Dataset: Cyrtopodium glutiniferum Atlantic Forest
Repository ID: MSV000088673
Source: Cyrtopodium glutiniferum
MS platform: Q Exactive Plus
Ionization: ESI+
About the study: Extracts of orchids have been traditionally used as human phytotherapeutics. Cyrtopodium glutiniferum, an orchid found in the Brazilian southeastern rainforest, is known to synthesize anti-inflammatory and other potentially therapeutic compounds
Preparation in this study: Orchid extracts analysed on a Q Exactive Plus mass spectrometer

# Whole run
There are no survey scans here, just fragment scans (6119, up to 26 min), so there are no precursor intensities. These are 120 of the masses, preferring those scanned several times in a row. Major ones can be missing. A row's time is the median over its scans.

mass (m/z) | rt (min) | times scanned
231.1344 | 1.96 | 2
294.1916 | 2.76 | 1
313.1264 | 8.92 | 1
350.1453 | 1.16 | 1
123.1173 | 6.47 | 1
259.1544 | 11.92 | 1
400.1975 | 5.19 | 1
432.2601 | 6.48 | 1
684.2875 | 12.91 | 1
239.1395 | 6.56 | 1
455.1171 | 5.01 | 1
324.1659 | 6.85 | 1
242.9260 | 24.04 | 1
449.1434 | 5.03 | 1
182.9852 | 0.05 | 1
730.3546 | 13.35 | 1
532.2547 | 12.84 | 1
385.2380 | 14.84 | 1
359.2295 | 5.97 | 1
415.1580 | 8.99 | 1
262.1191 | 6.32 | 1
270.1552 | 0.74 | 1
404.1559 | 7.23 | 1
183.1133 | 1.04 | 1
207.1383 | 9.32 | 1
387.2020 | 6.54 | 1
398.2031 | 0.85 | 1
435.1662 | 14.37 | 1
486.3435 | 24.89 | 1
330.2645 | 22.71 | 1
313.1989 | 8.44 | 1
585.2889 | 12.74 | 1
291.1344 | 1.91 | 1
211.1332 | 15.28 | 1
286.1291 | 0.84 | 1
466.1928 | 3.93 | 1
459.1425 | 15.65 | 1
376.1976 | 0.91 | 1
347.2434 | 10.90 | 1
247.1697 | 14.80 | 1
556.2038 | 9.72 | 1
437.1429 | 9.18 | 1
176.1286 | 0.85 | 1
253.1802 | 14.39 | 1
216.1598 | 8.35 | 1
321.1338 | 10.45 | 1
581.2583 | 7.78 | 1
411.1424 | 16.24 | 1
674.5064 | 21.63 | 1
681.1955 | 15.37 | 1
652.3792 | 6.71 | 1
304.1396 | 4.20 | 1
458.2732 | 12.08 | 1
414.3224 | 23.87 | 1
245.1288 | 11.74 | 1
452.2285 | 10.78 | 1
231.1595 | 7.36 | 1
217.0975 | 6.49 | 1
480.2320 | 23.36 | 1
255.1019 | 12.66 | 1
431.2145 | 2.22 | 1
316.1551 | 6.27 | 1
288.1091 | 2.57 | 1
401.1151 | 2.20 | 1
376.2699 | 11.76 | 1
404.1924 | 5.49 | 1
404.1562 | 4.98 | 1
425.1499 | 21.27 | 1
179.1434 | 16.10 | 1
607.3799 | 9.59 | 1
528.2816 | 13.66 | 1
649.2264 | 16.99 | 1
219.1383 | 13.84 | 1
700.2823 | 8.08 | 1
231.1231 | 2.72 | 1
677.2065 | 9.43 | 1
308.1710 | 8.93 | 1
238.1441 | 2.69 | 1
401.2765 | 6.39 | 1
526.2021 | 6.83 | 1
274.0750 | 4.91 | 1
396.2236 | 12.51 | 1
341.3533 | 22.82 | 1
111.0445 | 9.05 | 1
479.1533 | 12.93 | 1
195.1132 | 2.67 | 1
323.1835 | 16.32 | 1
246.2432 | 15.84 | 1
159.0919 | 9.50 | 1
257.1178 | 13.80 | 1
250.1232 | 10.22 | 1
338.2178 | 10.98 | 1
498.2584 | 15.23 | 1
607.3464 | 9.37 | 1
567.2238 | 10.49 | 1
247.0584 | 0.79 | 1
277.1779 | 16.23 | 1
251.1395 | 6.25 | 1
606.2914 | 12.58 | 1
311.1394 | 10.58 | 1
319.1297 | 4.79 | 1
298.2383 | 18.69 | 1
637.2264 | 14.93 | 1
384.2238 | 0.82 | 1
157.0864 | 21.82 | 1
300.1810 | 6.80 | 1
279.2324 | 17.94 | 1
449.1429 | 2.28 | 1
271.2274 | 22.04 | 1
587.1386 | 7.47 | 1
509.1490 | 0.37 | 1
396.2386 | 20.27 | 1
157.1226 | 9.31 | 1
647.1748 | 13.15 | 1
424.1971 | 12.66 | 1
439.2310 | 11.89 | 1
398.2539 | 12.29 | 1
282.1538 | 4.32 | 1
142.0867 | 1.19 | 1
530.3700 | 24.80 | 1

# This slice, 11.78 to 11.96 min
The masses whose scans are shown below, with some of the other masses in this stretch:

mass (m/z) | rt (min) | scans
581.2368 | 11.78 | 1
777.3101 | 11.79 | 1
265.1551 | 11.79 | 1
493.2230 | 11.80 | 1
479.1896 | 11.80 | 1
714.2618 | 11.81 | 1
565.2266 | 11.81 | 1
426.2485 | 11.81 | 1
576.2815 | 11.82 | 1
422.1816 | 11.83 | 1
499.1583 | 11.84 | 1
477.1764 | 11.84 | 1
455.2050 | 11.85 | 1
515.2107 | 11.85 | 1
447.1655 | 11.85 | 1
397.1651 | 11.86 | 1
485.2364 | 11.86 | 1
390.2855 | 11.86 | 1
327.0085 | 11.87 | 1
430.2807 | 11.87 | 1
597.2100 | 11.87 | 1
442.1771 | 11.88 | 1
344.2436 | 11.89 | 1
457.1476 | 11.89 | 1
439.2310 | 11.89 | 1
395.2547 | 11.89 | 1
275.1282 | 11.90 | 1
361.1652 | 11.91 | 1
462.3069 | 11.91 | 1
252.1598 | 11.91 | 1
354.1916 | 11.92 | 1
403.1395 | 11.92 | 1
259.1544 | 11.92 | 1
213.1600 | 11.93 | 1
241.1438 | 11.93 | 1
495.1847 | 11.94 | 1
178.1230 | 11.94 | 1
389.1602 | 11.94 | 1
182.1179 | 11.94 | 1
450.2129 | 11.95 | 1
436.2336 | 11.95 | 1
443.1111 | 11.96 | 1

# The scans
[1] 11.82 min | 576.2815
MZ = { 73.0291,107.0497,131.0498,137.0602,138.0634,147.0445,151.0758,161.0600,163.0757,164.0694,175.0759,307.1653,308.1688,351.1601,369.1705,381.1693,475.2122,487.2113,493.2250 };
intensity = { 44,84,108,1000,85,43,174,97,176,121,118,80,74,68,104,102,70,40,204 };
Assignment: [M+NH4]+ of C30H38O10; a weak lead is COc1cc(CC(CO)C(CO)Cc2ccc(OC(CO)C(O)c3ccc(O)c(OC)c3)c(OC)c2)ccc1O or something close to it. Likely class: Dibenzylbutane lignans.
Peaks: 493.2250 C29H33O7+; 369.1705 C22H25O5+; 351.1601 C22H23O4+; 175.0759 C11H11O2+; 163.0757 C10H11O2+; 161.0600 C10H9O2+; 151.0758 C9H11O2+; 147.0445 C9H7O2+; 137.0602 C8H9O2+; 131.0498 C9H7O+; 107.0497 C7H7O+; 73.0291 C3H5O2+
Structure candidates for C30H38O10 [M+NH4]+, most likely first: COc1cc(CC(CO)C(CO)Cc2ccc(OC(CO)C(O)c3ccc(O)c(OC)c3)c(OC)c2)ccc1O: 0.33; none of these: 0.67

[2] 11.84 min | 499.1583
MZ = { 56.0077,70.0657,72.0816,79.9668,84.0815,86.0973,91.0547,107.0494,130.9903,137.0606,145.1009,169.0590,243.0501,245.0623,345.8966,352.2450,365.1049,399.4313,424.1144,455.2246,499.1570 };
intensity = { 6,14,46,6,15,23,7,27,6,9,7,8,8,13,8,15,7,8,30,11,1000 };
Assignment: By mass alone: 137.0606 C8H9O2+, 107.0494 C7H7O+, 91.0547 C7H7+, 86.0973 C5H12N+, 84.0815 C5H10N+, 72.0816 C4H10N+, 70.0657 C4H8N+. No confident formula. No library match.

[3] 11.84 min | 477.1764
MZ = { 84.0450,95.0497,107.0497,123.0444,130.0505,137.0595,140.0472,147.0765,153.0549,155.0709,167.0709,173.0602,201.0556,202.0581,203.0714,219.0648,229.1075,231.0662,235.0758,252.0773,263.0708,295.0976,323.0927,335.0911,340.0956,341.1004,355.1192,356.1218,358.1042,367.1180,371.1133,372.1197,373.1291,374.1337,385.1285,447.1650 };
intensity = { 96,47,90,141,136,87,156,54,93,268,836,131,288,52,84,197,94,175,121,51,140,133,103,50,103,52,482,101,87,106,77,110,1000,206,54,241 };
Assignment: Ion C24H29O10+, likely [M+H]+ of C24H28O10; structure open.
Peaks: 373.1291 C20H21O7+; 355.1192 C20H19O6+; 340.0956 C19H16O6+•; 295.0976 C18H15O4+; 235.0758 C16H11O2+; 231.0662 C13H11O4+; 229.1075 C11H17O5+; 203.0714 C12H11O3+; 201.0556 C12H9O3+; 173.0602 C11H9O2+; 167.0709 C9H11O3+; 155.0709 C8H11O3+; 153.0549 C8H9O3+; 140.0472 C7H8O3+•; 137.0595 C8H9O2+; 123.0444 C7H7O2+; 107.0497 C7H7O+; 95.0497 C6H7O+
Structure candidates for C24H28O10 [M+H]+, most likely first: COc1cc(C2Oc3c(OC)cc(C=CC(=O)O)cc3C2CO)cc(OC)c1OC(CO)CO (in silico): 0.13; none of these: 0.87

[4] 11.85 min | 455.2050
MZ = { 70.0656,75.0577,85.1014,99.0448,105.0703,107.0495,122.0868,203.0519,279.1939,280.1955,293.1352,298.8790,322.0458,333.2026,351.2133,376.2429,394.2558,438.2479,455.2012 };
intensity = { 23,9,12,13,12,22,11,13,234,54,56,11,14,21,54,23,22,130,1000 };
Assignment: By mass alone: 107.0495 C7H7O+, 105.0703 C8H9+, 99.0448 C5H7O2+, 70.0656 C4H8N+. No confident formula. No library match.

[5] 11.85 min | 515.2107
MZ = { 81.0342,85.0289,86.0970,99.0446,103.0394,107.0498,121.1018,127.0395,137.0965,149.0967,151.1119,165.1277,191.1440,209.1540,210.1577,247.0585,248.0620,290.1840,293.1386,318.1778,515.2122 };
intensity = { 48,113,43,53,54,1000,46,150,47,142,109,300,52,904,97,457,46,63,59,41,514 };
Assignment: Ion C22H36NaO12+, likely [M+Na]+ of C22H36O12; structure open. A better scan would help confirm this.
Peaks: 515.2122 precursor; 247.0585 C11H12NaO5+; 209.1540 C13H21O2+; 191.1440 C13H19O+; 165.1277 C11H17O+; 151.1119 C10H15O+; 149.0967 C10H13O+; 137.0965 C9H13O+; 127.0395 C6H7O3+; 121.1018 C9H13+; 107.0498 C7H7O+; 103.0394 C4H7O3+; 99.0446 C5H7O2+; 85.0289 C4H5O2+; 81.0342 C5H5O+

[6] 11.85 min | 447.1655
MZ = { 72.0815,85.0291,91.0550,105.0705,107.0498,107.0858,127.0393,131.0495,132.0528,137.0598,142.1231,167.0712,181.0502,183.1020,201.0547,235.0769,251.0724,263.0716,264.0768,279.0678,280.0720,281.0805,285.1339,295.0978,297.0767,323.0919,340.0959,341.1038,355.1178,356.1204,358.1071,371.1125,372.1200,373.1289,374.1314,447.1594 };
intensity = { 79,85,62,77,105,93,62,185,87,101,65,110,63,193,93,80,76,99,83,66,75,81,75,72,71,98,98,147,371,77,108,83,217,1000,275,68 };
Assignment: Ion C23H27O9+, likely [M+H]+ of C23H26O9; structure open.

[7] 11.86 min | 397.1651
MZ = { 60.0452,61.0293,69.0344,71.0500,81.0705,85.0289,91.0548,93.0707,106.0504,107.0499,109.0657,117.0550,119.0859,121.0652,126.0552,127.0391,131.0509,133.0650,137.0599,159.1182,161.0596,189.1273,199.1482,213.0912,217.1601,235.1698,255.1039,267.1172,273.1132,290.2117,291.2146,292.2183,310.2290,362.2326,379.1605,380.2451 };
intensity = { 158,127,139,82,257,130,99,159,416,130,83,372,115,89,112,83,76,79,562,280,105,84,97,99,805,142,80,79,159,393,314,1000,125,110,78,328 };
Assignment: By mass alone: 159.1182 C12H15+, 126.0552 C6H8NO2+, 121.0652 C8H9O+, 119.0859 C9H11+, 117.0550 C5H9O3+, 109.0657 C7H9O+, 107.0499 C7H7O+, 106.0504 C3H8NO3+, 93.0707 C7H9+, 91.0548 C7H7+, 85.0289 C4H5O2+, 81.0705 C6H9+, 71.0500 C4H7O+, 60.0452 C2H6NO+. No confident formula. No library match.

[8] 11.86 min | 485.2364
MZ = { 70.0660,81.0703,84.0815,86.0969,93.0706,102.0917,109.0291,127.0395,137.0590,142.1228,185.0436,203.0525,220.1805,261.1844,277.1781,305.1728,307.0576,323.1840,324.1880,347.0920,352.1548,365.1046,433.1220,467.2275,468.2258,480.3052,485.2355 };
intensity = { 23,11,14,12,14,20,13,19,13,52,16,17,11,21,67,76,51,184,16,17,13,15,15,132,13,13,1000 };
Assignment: Losses from the precursor: H2O to 467.2275, C6H10O5 to 323.1840, C6H12O6 to 305.1728. By mass alone: 127.0395 C6H7O3+, 109.0291 C6H5O2+, 102.0917 C5H12NO+, 93.0706 C7H9+, 86.0969 C5H12N+, 84.0815 C5H10N+, 81.0703 C6H9+, 70.0660 C4H8N+. Formula candidates: C26H31F2N4O3+, score 0.18. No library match.

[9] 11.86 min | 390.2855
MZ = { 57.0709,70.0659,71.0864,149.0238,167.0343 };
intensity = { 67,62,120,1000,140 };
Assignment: Ion formula probably C20H40NO6+. This spectrum alone may not be enough to confirm it.
Peaks: 167.0343 C8H7O4+; 149.0238 C8H5O3+; 71.0864 C5H11+; 57.0709 C4H9+

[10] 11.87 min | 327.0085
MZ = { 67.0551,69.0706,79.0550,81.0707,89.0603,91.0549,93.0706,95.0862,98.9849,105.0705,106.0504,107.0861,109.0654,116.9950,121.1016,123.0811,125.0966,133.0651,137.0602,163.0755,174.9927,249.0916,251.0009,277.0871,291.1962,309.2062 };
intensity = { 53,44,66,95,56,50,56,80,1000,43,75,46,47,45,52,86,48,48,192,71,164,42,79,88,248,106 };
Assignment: Ion formula probably C9H19Cl3O4P+.

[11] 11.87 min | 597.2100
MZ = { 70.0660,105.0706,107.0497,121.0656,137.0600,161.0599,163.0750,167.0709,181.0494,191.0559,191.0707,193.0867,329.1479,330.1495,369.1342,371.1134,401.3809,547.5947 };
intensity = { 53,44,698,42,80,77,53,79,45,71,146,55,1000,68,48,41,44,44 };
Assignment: Comes out with scan 1, and the two masses fit one molecule, C30H38O10, as [M+NH4]+ there and [M+K]+ here. The ion is then C30H38KO10+.

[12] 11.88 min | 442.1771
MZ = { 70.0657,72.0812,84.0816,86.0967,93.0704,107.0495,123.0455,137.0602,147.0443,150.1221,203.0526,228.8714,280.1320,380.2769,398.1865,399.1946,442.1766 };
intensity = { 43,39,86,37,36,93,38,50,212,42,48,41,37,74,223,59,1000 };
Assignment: Ion formula probably C26H24N3O4+.
Peaks: 442.1766 precursor; 147.0443 C9H7O2+; 137.0602 C8H9O2+; 123.0455 C7H7O2+; 107.0495 C7H7O+; 93.0704 C7H9+; 86.0967 C5H12N+; 84.0816 C5H10N+; 72.0812 C4H10N+; 70.0657 C4H8N+

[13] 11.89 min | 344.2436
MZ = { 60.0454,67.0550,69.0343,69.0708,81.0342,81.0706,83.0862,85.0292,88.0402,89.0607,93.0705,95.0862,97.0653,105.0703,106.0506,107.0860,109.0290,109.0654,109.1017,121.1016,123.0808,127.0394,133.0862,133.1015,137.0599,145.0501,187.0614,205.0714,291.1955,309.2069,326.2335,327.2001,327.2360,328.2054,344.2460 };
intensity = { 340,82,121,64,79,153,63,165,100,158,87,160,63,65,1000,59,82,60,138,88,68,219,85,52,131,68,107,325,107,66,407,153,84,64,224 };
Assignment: Ion C18H34NO5+, likely [M+H]+ of C18H33NO5; structure open.
Peaks: 344.2460 precursor; 326.2335 C18H32NO4+ (loss of H2O); 309.2069 C18H29O4+ (loss of H2O + NH3); 187.0614 C8H11O5+; 145.0501 C6H9O4+; 137.0599 C8H9O2+; 133.1015 C10H13+; 127.0394 C6H7O3+; 123.0808 C8H11O+; 121.1016 C9H13+; 109.1017 C8H13+; 109.0654 C7H9O+; 109.0290 C6H5O2+; 107.0860 C8H11+; 106.0506 C3H8NO3+; 105.0703 C8H9+; 97.0653 C6H9O+; 95.0862 C7H11+; 93.0705 C7H9+; 88.0402 C3H6NO2+; 85.0292 C4H5O2+; 83.0862 C6H11+; 81.0706 C6H9+; 81.0342 C5H5O+; 69.0708 C5H9+; 69.0343 C4H5O+; 67.0550 C5H7+; 60.0454 C2H6NO+

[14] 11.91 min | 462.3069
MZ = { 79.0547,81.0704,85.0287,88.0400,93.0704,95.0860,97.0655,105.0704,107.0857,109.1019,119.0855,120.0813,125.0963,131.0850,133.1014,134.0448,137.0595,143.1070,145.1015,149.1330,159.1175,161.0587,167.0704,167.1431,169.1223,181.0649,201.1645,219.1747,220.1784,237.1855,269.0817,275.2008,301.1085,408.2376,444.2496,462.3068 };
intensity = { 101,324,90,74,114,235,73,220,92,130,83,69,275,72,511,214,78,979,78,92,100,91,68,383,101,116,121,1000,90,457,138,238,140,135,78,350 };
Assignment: Ion formula probably C23H44NO8+. This spectrum alone may not be enough to confirm it.
Peaks: 462.3068 precursor; 237.1855 C15H25O2+; 219.1747 C15H23O+; 201.1645 C15H21+; 181.0649 C13H9O+; 169.1223 C10H17O2+; 167.1431 C11H19O+; 167.0704 C9H11O3+; 159.1175 C12H15+; 149.1330 C11H17+; 145.1015 C11H13+; 143.1070 C8H15O2+; 133.1014 C10H13+; 125.0963 C8H13O+; 119.0855 C9H11+; 109.1019 C8H13+; 107.0857 C8H11+; 105.0704 C8H9+; 97.0655 C6H9O+; 95.0860 C7H11+; 93.0704 C7H9+; 85.0287 C4H5O2+; 81.0704 C6H9+; 79.0547 C6H7+

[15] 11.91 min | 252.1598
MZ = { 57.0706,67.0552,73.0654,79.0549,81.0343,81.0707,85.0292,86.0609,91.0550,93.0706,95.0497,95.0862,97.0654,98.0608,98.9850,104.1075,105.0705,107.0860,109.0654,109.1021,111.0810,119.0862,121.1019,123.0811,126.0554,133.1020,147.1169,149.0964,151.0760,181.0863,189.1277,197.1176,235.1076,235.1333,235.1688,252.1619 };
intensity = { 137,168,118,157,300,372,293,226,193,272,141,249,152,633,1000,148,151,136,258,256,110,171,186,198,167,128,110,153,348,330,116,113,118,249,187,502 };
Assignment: The ion is C14H22NO3+.
Peaks: 252.1619 precursor; 235.1333 C14H19O3+ (loss of NH3); 197.1176 C11H17O3+ (loss of C3H5N); 189.1277 C13H17O+ (loss of CH5NO2); 181.0863 C10H13O3+ (loss of C4H9N); 151.0760 C9H11O2+; 149.0964 C10H13O+; 147.1169 C11H15+; 133.1020 C10H13+; 126.0554 C6H8NO2+; 123.0811 C8H11O+; 121.1019 C9H13+; 119.0862 C9H11+; 111.0810 C7H11O+; 109.1021 C8H13+; 109.0654 C7H9O+; 107.0860 C8H11+; 105.0705 C8H9+; 104.1075 C5H14NO+; 98.0608 C5H8NO+; 97.0654 C6H9O+; 95.0862 C7H11+; 95.0497 C6H7O+; 93.0706 C7H9+; 91.0550 C7H7+; 86.0609 C4H8NO+; 85.0292 C4H5O2+; 81.0707 C6H9+; 81.0343 C5H5O+; 79.0549 C6H7+; 73.0654 C4H9O+; 67.0552 C5H7+; 57.0706 C4H9+

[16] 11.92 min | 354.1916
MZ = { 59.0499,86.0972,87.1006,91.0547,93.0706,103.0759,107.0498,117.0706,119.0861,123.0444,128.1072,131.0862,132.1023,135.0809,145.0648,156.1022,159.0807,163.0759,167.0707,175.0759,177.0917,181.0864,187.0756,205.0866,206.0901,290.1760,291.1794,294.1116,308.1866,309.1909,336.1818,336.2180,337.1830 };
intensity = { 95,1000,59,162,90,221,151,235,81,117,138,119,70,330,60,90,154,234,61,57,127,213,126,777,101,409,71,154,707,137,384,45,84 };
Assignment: Ion C18H28NO6+, likely [M+H]+ of C18H27NO6; structure open. Likely class: Carboxylic acids and derivatives.
Peaks: 336.1818 C18H26NO5+ (loss of H2O); 308.1866 C17H26NO4+ (loss of CH2O2); 294.1116 C15H18O6+•; 290.1760 C17H24NO3+ (loss of CH2O2 + H2O); 205.0866 C12H13O3+; 187.0756 C12H11O2+; 181.0864 C10H13O3+; 177.0917 C11H13O2+; 175.0759 C11H11O2+; 167.0707 C9H11O3+; 163.0759 C10H11O2+; 159.0807 C11H11O+; 156.1022 C8H14NO2+; 145.0648 C10H9O+; 135.0809 C9H11O+; 132.1023 C6H14NO2+; 131.0862 C10H11+; 128.1072 C7H14NO+; 123.0444 C7H7O2+; 119.0861 C9H11+; 117.0706 C9H9+; 107.0498 C7H7O+; 103.0759 C5H11O2+; 93.0706 C7H9+; 91.0547 C7H7+; 86.0972 C5H12N+; 59.0499 C3H7O+
Structure candidates for C18H27NO6 [M+H]+, most likely first: CCC(C)C(NC(=O)CC1CCC(=O)C1CC=CCC(=O)O)C(=O)O: 0.47; none of these: 0.53

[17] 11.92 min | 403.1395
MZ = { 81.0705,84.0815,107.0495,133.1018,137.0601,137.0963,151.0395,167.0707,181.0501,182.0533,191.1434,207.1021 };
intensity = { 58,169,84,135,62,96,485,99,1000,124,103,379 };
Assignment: By mass alone: 151.0395 C8H7O3+, 133.1018 C10H13+, 107.0495 C7H7O+, 84.0815 C5H10N+, 81.0705 C6H9+. No confident formula. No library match.

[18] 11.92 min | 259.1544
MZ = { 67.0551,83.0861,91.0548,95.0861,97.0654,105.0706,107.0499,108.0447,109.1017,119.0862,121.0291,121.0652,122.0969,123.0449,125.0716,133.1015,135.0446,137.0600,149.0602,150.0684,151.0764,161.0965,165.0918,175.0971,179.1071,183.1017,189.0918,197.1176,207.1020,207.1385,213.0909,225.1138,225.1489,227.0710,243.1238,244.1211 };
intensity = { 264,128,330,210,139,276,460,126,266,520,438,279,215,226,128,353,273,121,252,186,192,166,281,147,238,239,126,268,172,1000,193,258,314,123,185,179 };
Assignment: Ion formula probably C13H23O5+.
Peaks: 243.1238 C12H19O5+ (loss of CH4); 225.1138 C12H17O4+; 207.1020 C12H15O3+; 197.1176 C11H17O3+ (loss of C2H6O2); 189.0918 C12H13O2+; 183.1017 C10H15O3+ (loss of C3H8O2); 179.1071 C11H15O2+; 175.0971 C8H15O4+ (loss of C5H8O); 165.0918 C10H13O2+; 161.0965 C11H13O+; 137.0600 C8H9O2+; 135.0446 C8H7O2+; 133.1015 C10H13+; 123.0449 C7H7O2+; 121.0652 C8H9O+; 121.0291 C7H5O2+; 119.0862 C9H11+; 109.1017 C8H13+; 107.0499 C7H7O+; 105.0706 C8H9+; 97.0654 C6H9O+; 95.0861 C7H11+; 91.0548 C7H7+; 83.0861 C6H11+; 67.0551 C5H7+

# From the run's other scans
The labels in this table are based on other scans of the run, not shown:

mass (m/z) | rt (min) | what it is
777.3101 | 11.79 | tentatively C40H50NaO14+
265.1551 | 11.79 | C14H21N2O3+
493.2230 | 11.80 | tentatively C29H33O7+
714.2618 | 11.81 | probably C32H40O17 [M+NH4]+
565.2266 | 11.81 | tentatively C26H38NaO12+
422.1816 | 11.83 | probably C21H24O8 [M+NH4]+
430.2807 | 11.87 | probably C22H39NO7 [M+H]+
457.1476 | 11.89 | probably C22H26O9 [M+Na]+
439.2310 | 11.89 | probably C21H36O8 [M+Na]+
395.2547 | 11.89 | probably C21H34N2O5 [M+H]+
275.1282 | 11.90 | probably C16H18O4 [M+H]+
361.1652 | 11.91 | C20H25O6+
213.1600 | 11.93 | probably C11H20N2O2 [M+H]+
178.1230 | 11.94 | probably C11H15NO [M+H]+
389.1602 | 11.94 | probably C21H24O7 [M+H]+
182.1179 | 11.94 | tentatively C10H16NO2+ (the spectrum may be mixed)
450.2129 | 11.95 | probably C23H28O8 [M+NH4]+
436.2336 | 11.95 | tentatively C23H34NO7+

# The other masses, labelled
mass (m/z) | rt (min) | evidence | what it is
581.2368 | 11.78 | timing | probably [M+Na]+ of the molecule that gives 576.2815 (C30H38O10)
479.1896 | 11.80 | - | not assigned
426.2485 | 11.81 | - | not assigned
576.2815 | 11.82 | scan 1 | tentatively COc1cc(CC(CO)C(CO)Cc2ccc(OC(CO)C(O)c3ccc(O)c(OC)c3)c(OC)c2)ccc1O or an isomer, C30H38O10 [M+NH4]+
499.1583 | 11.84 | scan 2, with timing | probably [M+Na]+ of the molecule that gives 477.1764 (C24H28O10)
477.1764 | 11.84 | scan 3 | probably C24H28O10 [M+H]+
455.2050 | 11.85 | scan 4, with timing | probably [M+K]+ of the molecule that gives 439.2310 (C21H36O8)
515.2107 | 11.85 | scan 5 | probably C22H36O12 [M+Na]+
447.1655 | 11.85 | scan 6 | probably C23H26O9 [M+H]+
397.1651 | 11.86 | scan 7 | not assigned
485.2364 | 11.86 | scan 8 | not assigned
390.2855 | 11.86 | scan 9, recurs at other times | tentatively C20H40NO6+ (perhaps background, or a peak's tail)
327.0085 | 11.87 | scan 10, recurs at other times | tentatively C9H19Cl3O4P+ (perhaps background, or a peak's tail)
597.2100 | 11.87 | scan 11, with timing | probably [M+K]+ of the molecule that gives 576.2815 (C30H38O10)
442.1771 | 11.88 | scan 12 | tentatively C26H24N3O4+
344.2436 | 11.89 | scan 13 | probably C18H33NO5 [M+H]+
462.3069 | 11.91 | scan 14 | tentatively C23H44NO8+
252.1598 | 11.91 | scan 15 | C14H22NO3+
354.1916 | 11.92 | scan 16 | probably C18H27NO6 [M+H]+
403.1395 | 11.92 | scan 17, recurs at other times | not assigned (perhaps background, or a peak's tail)
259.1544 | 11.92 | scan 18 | tentatively C13H23O5+
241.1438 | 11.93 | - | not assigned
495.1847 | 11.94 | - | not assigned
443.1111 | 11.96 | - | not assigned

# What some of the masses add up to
- At 11.82 min, 3 masses probably come from one molecule, tentatively COc1cc(CC(CO)C(CO)Cc2ccc(OC(CO)C(O)c3ccc(O)c(OC)c3)c(OC)c2)ccc1O or an isomer (C30H38O10): 576.2815 [M+NH4]+, 581.2368 [M+Na]+ and 597.2100 [M+K]+.
- At 11.84 min, 2 masses probably come from one molecule, C24H28O10: 477.1764 [M+H]+ and 499.1583 [M+Na]+.
- At 11.89 min, 2 masses probably come from one molecule, C21H36O8: 439.2310 [M+Na]+ and 455.2050 [M+K]+.